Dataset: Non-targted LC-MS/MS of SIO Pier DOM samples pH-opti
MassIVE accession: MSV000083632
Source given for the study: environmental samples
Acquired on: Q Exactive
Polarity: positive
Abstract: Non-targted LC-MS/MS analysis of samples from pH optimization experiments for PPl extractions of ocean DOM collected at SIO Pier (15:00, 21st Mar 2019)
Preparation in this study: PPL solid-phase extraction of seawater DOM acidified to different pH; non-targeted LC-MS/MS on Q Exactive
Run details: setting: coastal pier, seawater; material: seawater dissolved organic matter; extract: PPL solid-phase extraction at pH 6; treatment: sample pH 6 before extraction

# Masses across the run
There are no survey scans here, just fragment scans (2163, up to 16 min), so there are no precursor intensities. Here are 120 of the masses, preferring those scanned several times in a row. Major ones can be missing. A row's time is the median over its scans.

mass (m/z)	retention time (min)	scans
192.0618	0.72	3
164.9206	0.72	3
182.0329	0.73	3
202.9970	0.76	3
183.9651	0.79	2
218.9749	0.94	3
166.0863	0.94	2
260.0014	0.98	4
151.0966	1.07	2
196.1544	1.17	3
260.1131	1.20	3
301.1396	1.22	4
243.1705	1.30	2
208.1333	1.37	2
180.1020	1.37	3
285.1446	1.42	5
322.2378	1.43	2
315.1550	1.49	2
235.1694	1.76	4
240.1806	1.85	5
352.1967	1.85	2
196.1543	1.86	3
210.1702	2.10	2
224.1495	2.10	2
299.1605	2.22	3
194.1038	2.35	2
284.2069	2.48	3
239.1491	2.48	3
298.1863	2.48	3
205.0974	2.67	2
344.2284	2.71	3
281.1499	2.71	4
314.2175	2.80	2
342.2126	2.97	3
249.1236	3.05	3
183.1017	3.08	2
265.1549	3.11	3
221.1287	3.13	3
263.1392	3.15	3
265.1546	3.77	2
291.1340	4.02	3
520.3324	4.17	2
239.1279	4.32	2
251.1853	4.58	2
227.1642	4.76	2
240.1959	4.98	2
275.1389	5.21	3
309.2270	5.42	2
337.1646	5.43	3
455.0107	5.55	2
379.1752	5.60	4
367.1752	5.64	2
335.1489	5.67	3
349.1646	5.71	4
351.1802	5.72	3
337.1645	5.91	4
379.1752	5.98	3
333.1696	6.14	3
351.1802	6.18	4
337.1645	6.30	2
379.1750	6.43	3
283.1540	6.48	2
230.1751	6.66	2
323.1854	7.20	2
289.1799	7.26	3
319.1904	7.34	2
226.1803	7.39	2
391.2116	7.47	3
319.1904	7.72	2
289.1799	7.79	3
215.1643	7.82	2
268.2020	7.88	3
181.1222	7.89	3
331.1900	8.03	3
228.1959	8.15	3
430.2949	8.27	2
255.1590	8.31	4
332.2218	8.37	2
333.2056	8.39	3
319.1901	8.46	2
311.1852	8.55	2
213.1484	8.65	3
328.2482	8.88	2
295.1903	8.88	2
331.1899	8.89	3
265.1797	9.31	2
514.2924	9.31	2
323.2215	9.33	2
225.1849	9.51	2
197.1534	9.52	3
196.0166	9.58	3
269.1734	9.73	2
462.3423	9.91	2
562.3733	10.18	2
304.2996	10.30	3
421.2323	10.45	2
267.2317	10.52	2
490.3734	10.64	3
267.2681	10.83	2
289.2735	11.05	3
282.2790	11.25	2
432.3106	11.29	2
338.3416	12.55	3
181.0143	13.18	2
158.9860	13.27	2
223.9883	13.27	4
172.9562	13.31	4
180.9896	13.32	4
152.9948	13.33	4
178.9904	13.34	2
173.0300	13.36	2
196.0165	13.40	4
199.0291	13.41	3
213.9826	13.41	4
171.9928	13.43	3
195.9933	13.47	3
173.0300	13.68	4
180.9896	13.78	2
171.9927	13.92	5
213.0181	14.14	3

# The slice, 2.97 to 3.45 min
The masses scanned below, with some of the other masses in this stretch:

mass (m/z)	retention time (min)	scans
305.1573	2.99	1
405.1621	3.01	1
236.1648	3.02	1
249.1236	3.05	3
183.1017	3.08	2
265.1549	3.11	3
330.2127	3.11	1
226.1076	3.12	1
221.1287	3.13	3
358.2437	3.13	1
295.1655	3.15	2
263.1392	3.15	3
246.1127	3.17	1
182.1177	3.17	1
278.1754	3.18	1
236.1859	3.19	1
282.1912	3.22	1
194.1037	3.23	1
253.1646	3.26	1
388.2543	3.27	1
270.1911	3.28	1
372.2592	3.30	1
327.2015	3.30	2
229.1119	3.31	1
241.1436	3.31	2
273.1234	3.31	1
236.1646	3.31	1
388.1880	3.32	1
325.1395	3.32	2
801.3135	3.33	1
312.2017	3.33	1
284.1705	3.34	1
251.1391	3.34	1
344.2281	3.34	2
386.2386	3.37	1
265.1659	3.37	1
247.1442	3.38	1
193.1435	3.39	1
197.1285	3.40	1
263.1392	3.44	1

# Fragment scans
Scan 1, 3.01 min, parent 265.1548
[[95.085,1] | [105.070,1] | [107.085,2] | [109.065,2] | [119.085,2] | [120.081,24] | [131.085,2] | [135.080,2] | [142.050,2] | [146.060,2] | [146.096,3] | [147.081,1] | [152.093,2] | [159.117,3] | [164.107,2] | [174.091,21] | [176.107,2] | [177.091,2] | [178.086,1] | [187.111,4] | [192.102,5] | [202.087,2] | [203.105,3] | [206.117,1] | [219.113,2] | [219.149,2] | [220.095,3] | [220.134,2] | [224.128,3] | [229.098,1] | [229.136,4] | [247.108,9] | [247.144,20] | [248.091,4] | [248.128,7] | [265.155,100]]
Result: C14H21N2O3+; most likely C14H20N2O3 as [M+H]+. No structure assigned. (p = 0.91). Class: Carboxylic acids and derivatives.
Annotated peaks:
  95.085 C7H11+ loss of C7H10N2O3
  105.070 C8H9+ loss of C6H12N2O3
  107.085 C8H11+ loss of C6H10N2O3
  109.065 C7H9O+ loss of C7H12N2O2
  119.085 C9H11+ loss of C5H10N2O3
  120.081 C8H10N+ loss of C6H11NO3
  131.085 C10H11+ loss of C4H10N2O3
  135.080 C9H11O+ loss of C5H10N2O2
  142.050 C6H8NO3+ loss of C8H13N
  146.060 C9H8NO+ loss of C5H13NO2
  146.096 C10H12N+ loss of C4H9NO3
  147.081 C10H11O+ loss of C4H10N2O2
  159.117 C12H15+ loss of C2H6N2O3
  164.107 C10H14NO+ loss of C4H7NO2
  174.091 C11H12NO+ loss of C3H9NO2
  176.107 C11H14NO+ loss of C3H7NO2
  177.091 C11H13O2+ loss of C3H8N2O
  178.086 C10H12NO2+ loss of C4H9NO
  187.111 C13H15O+ loss of CH6N2O2
  192.102 C11H14NO2+ loss of C3H7NO
  202.087 C12H12NO2+
  206.117 C12H16NO2+ loss of C2H5NO
  219.113 C12H15N2O2+ loss of C2H6O
  219.149 C13H19N2O+ loss of CH2O2
  220.134 C13H18NO2+ loss of CH3NO
  224.128 C12H18NO3+ loss of C2H3N
  247.144 C14H19N2O2+ loss of H2O
  248.128 C14H18NO3+ loss of NH3
  265.155 precursor

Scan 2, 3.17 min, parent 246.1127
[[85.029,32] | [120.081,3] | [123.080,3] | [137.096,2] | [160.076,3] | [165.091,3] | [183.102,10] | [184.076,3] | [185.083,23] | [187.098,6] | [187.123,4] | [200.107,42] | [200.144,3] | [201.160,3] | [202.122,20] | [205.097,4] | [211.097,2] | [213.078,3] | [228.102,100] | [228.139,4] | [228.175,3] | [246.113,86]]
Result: Composition C14H16NO3+; not identified further. (p = 1.00).
Annotated peaks:
  85.029 C4H5O2+ loss of C10H11NO
  185.083 C12H11NO+•
  200.107 C13H14NO+ loss of CH2O2
  202.122 C13H16NO+ loss of CO2
  228.102 C14H14NO2+ loss of H2O
  246.113 precursor

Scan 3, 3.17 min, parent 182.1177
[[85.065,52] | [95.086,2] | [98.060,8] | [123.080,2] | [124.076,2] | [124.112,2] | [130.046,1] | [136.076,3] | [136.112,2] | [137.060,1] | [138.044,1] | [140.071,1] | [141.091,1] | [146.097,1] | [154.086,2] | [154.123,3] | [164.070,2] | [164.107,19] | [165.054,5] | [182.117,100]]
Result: Composition C10H16NO2+; not identified further. (p = 1.00).
Annotated peaks:
  85.065 C5H9O+ loss of C5H7NO
  98.060 C5H8NO+ loss of C5H8O
  136.076 C8H10NO+ loss of C2H6O
  154.123 C9H16NO+ loss of CO
  164.107 C10H14NO+ loss of H2O
  182.117 precursor

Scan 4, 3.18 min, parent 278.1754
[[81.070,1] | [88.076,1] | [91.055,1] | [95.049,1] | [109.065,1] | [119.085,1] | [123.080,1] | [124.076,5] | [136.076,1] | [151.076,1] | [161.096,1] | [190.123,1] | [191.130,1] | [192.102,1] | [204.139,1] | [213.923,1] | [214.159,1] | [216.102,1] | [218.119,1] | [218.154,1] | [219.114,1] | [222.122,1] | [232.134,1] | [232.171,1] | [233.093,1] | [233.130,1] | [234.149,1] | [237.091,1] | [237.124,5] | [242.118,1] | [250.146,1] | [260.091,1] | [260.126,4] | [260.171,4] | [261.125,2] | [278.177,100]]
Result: Mass differences fit CH2O2 to 232.171, C2H6O to 232.134, C2H4O2 to 218.154, CH2O2 + H2O to 214.159. Fragments with one fitting formula: 151.076 C9H11O2+, 136.076 C8H10NO+, 124.076 C7H10NO+, 123.080 C8H11O+, 119.085 C9H11+, 109.065 C7H9O+, 95.049 C6H7O+.

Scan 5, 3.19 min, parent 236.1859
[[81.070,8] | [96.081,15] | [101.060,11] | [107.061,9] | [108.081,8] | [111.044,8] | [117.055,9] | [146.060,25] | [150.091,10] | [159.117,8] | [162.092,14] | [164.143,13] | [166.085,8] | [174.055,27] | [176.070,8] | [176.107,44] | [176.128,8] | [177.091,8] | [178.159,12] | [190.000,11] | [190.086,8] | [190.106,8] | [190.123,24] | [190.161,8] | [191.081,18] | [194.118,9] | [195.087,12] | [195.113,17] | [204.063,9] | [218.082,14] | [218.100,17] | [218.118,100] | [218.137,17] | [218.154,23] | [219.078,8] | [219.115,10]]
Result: Fragments with one fitting formula: 107.061 C6H7N2+.

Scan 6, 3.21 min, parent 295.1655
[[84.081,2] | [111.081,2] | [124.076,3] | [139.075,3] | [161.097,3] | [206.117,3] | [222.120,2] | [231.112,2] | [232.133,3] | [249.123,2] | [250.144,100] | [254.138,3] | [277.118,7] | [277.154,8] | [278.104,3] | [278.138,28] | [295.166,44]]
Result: Composition C15H23N2O4+; not identified further. (p = 0.99).
Annotated peaks:
  250.144 C14H20NO3+ loss of CH3NO
  277.154 C15H21N2O3+ loss of H2O
  278.138 C15H20NO4+ loss of NH3
  295.166 precursor

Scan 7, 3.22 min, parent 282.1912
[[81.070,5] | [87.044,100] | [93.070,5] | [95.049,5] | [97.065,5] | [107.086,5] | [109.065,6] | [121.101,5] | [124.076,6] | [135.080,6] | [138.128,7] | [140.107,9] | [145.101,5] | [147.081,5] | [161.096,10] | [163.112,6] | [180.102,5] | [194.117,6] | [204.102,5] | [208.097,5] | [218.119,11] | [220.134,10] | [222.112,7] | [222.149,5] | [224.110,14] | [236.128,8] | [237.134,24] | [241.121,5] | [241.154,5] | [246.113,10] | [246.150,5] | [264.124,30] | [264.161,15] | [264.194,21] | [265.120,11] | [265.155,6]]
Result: Tentative composition C12H28NO6+. This spectrum alone may not be enough to confirm it. (p = 0.63).
Annotated peaks:
  81.070 C6H9+
  87.044 C4H7O2+
  93.070 C7H9+
  95.049 C6H7O+
  97.065 C6H9O+
  107.086 C8H11+
  109.065 C7H9O+
  121.101 C9H13+
  124.076 C7H10NO+
  135.080 C9H11O+
  138.128 C9H16N+
  140.107 C8H14NO+
  145.101 C11H13+
  147.081 C10H11O+
  163.112 C11H15O+
  180.102 C10H14NO2+
  194.117 C11H16NO2+
  237.134 C10H21O6+ loss of C2H7N

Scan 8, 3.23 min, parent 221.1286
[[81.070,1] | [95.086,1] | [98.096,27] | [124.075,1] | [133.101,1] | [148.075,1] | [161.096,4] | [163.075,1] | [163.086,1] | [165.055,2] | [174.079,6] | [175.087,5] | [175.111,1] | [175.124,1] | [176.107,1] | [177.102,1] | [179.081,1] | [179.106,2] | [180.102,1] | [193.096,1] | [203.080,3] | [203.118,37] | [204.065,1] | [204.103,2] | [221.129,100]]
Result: Composition C12H17N2O2+; not identified further. (p = 0.99).
Annotated peaks:
  98.096 C6H12N+ loss of C6H5NO2
  161.096 C11H13O+ loss of CH4N2O
  174.079 C10H10N2O+•
  175.087 C10H11N2O+ loss of C2H6O
  179.106 C11H15O2+ loss of CH2N2
  203.118 C12H15N2O+ loss of H2O
  204.103 C12H14NO2+ loss of NH3
  221.129 precursor

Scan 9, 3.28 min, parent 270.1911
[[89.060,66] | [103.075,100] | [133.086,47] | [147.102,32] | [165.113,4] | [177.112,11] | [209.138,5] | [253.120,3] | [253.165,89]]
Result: C11H24O6, seen as [M+NH4]+; assigned to 2,5,8,11,14-Pentaoxahexadecan-16-ol, COCCOCCOCCOCCOCCO. (p = 0.95). Class: Organooxygen compounds.
Candidates for C11H24O6 [M+NH4]+, with the chance of each:
  2,5,8,11,14-Pentaoxahexadecan-16-ol, COCCOCCOCCOCCOCCO, p=95%
  something else, p=5%
Annotated peaks:
  89.060 C4H9O2+
  103.075 C5H11O2+ (*CCOCCOC)
  133.086 C6H13O3+
  147.102 C7H15O3+ (*CCOCCOCCOC)
  165.113 C7H17O4+ loss of C4H11NO2
  177.112 C8H17O4+
  209.138 C9H21O5+ loss of C2H7NO
  253.165 C11H25O6+ loss of NH3

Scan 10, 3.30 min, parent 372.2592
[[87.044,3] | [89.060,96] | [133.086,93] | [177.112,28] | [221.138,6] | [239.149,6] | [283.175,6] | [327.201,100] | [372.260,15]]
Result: C16H38NO8+; most likely C16H34O8 as [M+NH4]+. No structure assigned. (p = 0.96). Class: Organooxygen compounds.
Candidates for C16H34O8 [M+NH4]+, with the chance of each:
  CCOCCOCCOCCOCCOCCOCCOCCO, p=20%
  something else, p=80%
Annotated peaks:
  89.060 C4H9O2+
  133.086 C6H13O3+
  177.112 C8H17O4+
  239.149 C10H23O6+ loss of C6H15NO2
  283.175 C12H27O7+ loss of C4H11NO
  327.201 C14H31O8+ loss of C2H7N
  372.260 precursor

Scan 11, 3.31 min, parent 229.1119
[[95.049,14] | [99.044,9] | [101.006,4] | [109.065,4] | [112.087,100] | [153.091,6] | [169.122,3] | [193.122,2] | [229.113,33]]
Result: Tentative formulas, best first: C9H17N4OS+, score 0.16. Fragments with one fitting formula: 153.091 C9H13O2+, 112.087 C5H10N3+, 95.049 C6H7O+.

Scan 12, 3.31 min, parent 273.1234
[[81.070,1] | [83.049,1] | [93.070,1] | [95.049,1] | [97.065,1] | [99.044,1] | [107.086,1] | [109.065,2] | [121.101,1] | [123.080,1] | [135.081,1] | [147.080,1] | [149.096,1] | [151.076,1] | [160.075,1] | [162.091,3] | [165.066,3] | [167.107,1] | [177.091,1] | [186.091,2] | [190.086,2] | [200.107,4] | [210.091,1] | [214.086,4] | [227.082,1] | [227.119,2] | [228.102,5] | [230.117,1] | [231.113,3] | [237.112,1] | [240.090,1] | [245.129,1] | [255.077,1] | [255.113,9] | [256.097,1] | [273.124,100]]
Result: Composition C15H17N2O3+; not identified further. (p = 1.00).
Annotated peaks:
  81.070 C6H9+ loss of C9H8N2O3
  83.049 C5H7O+ loss of C10H10N2O2
  93.070 C7H9+ loss of C8H8N2O3
  95.049 C6H7O+ loss of C9H10N2O2
  97.065 C6H9O+ loss of C9H8N2O2
  99.044 C5H7O2+ loss of C10H10N2O
  107.086 C8H11+ loss of C7H6N2O3
  109.065 C7H9O+ loss of C8H8N2O2
  121.101 C9H13+ loss of C6H4N2O3
  123.080 C8H11O+ loss of C7H6N2O2
  135.081 C9H11O+ loss of C6H6N2O2
  147.080 C10H11O+ loss of C5H6N2O2
  149.096 C10H13O+ loss of C5H4N2O2
  151.076 C9H11O2+ loss of C6H6N2O
  160.075 C10H10NO+ loss of C5H7NO2
  162.091 C10H12NO+ loss of C5H5NO2
  165.066 C8H9N2O2+ loss of C7H8O
  177.091 C11H13O2+ loss of C4H4N2O
  186.091 C12H12NO+ loss of C3H5NO2
  190.086 C11H12NO2+ loss of C4H5NO
  200.107 C13H14NO+ loss of C2H3NO2
  210.091 C14H12NO+ loss of CH5NO2
  214.086 C13H12NO2+ loss of C2H5NO
  227.082 C13H11N2O2+ loss of C2H6O
  228.102 C14H14NO2+ loss of CH3NO
  230.117 C14H16NO2+ loss of HNCO
  231.113 C13H15N2O2+ loss of C2H2O
  240.090 C14H12N2O2+•
  245.129 C14H17N2O2+ loss of CO
  255.113 C15H15N2O2+ loss of H2O
  256.097 C15H14NO3+ loss of NH3
  273.124 precursor

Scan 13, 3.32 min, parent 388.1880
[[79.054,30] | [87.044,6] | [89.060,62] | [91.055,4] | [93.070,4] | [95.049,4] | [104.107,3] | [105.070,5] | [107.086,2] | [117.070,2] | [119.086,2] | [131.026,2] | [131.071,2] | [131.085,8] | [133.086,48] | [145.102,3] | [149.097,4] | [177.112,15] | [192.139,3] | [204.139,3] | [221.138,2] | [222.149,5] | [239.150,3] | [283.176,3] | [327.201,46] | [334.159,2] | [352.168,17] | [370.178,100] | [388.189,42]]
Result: Tentative formulas, best first: C18H31NO6P+, score 0.75. If right, neutral C18H30NO6P, [M+H]+. Under C18H31NO6P+: assigned product ions: 370.178 C18H29NO5P+, 352.168 C18H27NO4P+, 222.149 C13H20NO2+, 133.086 C6H13O3+, 131.085 C10H11+, 105.070 C8H9+, 95.049 C6H7O+, 93.070 C7H9+, 89.060 C4H9O2+, 87.044 C4H7O2+, 79.054 C6H7+. Mass differences fit H2O to 370.178, 2 H2O to 352.168.

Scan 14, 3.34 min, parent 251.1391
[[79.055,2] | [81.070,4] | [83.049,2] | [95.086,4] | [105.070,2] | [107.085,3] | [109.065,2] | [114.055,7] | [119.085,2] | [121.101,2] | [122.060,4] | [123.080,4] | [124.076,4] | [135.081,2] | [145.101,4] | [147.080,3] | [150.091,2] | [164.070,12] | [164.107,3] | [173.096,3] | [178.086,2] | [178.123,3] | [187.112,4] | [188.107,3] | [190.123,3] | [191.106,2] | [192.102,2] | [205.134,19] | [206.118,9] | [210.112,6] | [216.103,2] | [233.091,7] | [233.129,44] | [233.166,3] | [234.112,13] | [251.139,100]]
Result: Composition C13H19N2O3+; not identified further.

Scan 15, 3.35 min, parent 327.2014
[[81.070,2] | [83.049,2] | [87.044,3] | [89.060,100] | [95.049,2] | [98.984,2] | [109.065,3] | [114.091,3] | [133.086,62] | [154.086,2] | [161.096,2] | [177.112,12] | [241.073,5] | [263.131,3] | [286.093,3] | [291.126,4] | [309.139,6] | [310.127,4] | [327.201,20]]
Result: Tentatively heptaethylene glycol, OCCOCCOCCOCCOCCOCCOCCO or a related isomer (C14H30O8, [M+H]+). (p = 0.68).
Candidates for C14H30O8 [M+H]+, with the chance of each:
  heptaethylene glycol, OCCOCCOCCOCCOCCOCCOCCO, p=13%
  something else, p=87%
Annotated peaks:
  89.060 C4H9O2+
  133.086 C6H13O3+ loss of C8H18O5
  177.112 C8H17O4+ loss of C6H14O4
  327.201 precursor

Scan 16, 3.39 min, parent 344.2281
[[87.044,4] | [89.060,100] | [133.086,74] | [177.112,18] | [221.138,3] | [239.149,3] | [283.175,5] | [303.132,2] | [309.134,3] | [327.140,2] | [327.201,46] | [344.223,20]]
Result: Comes out with scan 15, and the two masses fit one molecule, C14H30O8, as [M+H]+ there and [M+NH4]+ here. C14H30O8, seen as [M+NH4]+; assigned to heptaethylene glycol, OCCOCCOCCOCCOCCOCCOCCO. (p = 0.95). Class: Organooxygen compounds.
Candidates for C14H30O8 [M+NH4]+, with the chance of each:
  heptaethylene glycol, OCCOCCOCCOCCOCCOCCOCCO, p=95%
  something else, p=5%
Annotated peaks:
  87.044 C4H7O2+
  89.060 C4H9O2+ (*CCOCCO)
  133.086 C6H13O3+ (*CCOCCOCCO)
  177.112 C8H17O4+ (*CCOCCOCCOCCO)
  283.175 C12H27O7+ (*OCCOCCOCCOCCOCCOCCO)
  327.201 C14H31O8+ loss of NH3

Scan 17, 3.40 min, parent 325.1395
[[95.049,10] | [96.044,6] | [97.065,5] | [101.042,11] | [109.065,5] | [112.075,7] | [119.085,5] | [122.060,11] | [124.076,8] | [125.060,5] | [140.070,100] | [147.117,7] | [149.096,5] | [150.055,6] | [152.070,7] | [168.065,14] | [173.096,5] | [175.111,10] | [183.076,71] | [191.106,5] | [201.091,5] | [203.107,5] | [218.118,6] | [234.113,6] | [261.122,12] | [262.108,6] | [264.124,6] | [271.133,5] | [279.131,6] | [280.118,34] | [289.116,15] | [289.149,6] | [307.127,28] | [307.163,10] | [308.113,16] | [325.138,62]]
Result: C15H21N2O6+; most likely C15H20N2O6 as [M+H]+. No structure assigned. (p = 0.84).
Annotated peaks:
  95.049 C6H7O+
  96.044 C5H6NO+
  97.065 C6H9O+
  109.065 C7H9O+
  112.075 C6H10NO+
  119.085 C9H11+
  122.060 C7H8NO+
  124.076 C7H10NO+
  125.060 C7H9O2+
  140.070 C7H10NO2+ loss of C8H11NO4
  147.117 C11H15+ loss of C4H6N2O6
  149.096 C10H13O+ loss of C5H8N2O5
  150.055 C8H8NO2+ loss of C7H13NO4
  152.070 C8H10NO2+ loss of C7H11NO4
  168.065 C8H10NO3+ loss of C7H11NO3
  173.096 C12H13O+ loss of C3H8N2O5
  175.111 C12H15O+ loss of C3H6N2O5
  183.076 C8H11N2O3+ loss of C7H10O3
  191.106 C12H15O2+ loss of C3H6N2O4
  201.091 C13H13O2+ loss of C2H8N2O4
  203.107 C13H15O2+ loss of C2H6N2O4
  218.118 C13H16NO2+ loss of C2H5NO4
  234.113 C13H16NO3+ loss of C2H5NO3
  262.108 C14H16NO4+ loss of CH5NO2
  264.124 C14H18NO4+ loss of CH3NO2
  280.118 C14H18NO5+ loss of CH3NO
  308.113 C15H18NO6+ loss of NH3
  325.138 precursor

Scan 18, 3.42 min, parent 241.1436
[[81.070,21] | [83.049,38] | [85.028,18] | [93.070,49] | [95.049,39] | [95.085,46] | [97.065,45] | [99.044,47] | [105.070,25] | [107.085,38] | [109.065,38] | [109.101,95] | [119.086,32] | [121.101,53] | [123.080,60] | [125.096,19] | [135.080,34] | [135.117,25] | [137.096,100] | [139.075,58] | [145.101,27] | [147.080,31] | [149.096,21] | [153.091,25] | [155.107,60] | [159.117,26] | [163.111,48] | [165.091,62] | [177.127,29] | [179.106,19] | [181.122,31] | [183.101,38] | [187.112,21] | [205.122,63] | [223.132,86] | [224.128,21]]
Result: C13H21O4+; most likely C13H20O4 as [M+H]+. No structure assigned. (p = 0.75).
Annotated peaks:
  81.070 C6H9+ loss of C7H12O4
  83.049 C5H7O+ loss of C8H14O3
  85.028 C4H5O2+ loss of C9H16O2
  93.070 C7H9+ loss of C6H12O4
  95.049 C6H7O+ loss of C7H14O3
  95.085 C7H11+ loss of C6H10O4
  97.065 C6H9O+ loss of C7H12O3
  99.044 C5H7O2+ loss of C8H14O2
  105.070 C8H9+ loss of C5H12O4
  107.085 C8H11+ loss of C5H10O4
  109.065 C7H9O+ loss of C6H12O3
  109.101 C8H13+ loss of C5H8O4
  119.086 C9H11+ loss of C4H10O4
  121.101 C9H13+ loss of C4H8O4
  123.080 C8H11O+ loss of C5H10O3
  125.096 C8H13O+ loss of C5H8O3
  135.080 C9H11O+ loss of C4H10O3
  135.117 C10H15+ loss of C3H6O4
  137.096 C9H13O+ loss of C4H8O3
  139.075 C8H11O2+ loss of C5H10O2
  145.101 C11H13+
  147.080 C10H11O+
  149.096 C10H13O+ loss of C3H8O3
  153.091 C9H13O2+ loss of C4H8O2
  155.107 C9H15O2+ loss of C4H6O2
  159.117 C12H15+
  163.111 C11H15O+ loss of C2H6O3
  165.091 C10H13O2+ loss of C3H8O2
  177.127 C12H17O+ loss of CH2O2 + H2O
  179.106 C11H15O2+ loss of C2H6O2
  181.122 C11H17O2+ loss of C2H4O2
  183.101 C10H15O3+ loss of C3H6O
  187.112 C13H15O+ loss of 3 H2O
  205.122 C13H17O2+ loss of 2 H2O
  223.132 C13H19O3+ loss of H2O

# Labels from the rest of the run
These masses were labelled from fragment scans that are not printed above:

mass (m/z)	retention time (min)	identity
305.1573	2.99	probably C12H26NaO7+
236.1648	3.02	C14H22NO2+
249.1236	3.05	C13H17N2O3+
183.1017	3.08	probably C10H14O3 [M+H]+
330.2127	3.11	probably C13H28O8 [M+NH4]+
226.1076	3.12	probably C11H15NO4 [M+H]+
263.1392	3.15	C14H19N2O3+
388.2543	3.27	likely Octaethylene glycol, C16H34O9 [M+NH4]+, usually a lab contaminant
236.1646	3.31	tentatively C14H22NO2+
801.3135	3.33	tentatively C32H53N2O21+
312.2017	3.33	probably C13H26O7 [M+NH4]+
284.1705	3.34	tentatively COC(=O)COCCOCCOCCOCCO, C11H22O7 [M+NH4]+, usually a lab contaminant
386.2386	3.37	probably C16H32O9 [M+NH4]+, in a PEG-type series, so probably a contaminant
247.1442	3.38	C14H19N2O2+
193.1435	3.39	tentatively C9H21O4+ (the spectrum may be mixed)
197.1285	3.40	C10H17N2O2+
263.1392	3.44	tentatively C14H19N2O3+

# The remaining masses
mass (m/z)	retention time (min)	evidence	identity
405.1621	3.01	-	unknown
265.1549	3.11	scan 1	probably C14H20N2O3 [M+H]+
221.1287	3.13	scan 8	C12H17N2O2+
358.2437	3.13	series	probably a PEG-type polymer or detergent, one of a series 44.026 Da apart in neutral mass
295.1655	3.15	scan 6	C15H23N2O4+
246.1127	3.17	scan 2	C14H16NO3+
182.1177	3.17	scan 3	C10H16NO2+
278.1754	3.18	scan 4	unknown
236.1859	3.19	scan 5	unknown
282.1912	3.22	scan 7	tentatively C12H28NO6+
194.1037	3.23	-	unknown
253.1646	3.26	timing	probably [M+H]+ of the molecule that gives 270.1911 (2,5,8,11,14-Pentaoxahexadecan-16-ol), usually a lab contaminant
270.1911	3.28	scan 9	2,5,8,11,14-Pentaoxahexadecan-16-ol, C11H24O6 [M+NH4]+, usually a lab contaminant
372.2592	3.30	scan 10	probably C16H34O8 [M+NH4]+, in a PEG-type series, so probably a contaminant
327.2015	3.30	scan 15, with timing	probably [M+H]+ of the molecule that gives 344.2281 (heptaethylene glycol), usually a lab contaminant
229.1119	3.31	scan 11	unknown
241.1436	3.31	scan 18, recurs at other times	probably C13H20O4 [M+H]+ (perhaps background, or a peak's tail)
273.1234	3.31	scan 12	C15H17N2O3+
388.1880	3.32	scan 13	unknown
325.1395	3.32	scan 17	probably C15H20N2O6 [M+H]+
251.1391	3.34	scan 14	probably C13H19N2O3+
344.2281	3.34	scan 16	heptaethylene glycol, C14H30O8 [M+NH4]+, usually a lab contaminant
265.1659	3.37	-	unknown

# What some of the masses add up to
- At 3.28 min, 2 masses probably come from one molecule, 2,5,8,11,14-Pentaoxahexadecan-16-ol (C11H24O6), usually a lab contaminant: 270.1911 [M+NH4]+ and 253.1646 [M+H]+.
- At 3.34 min, 2 masses probably come from one molecule, heptaethylene glycol (C14H30O8), usually a lab contaminant: 344.2281 [M+NH4]+ and 327.2015 [M+H]+.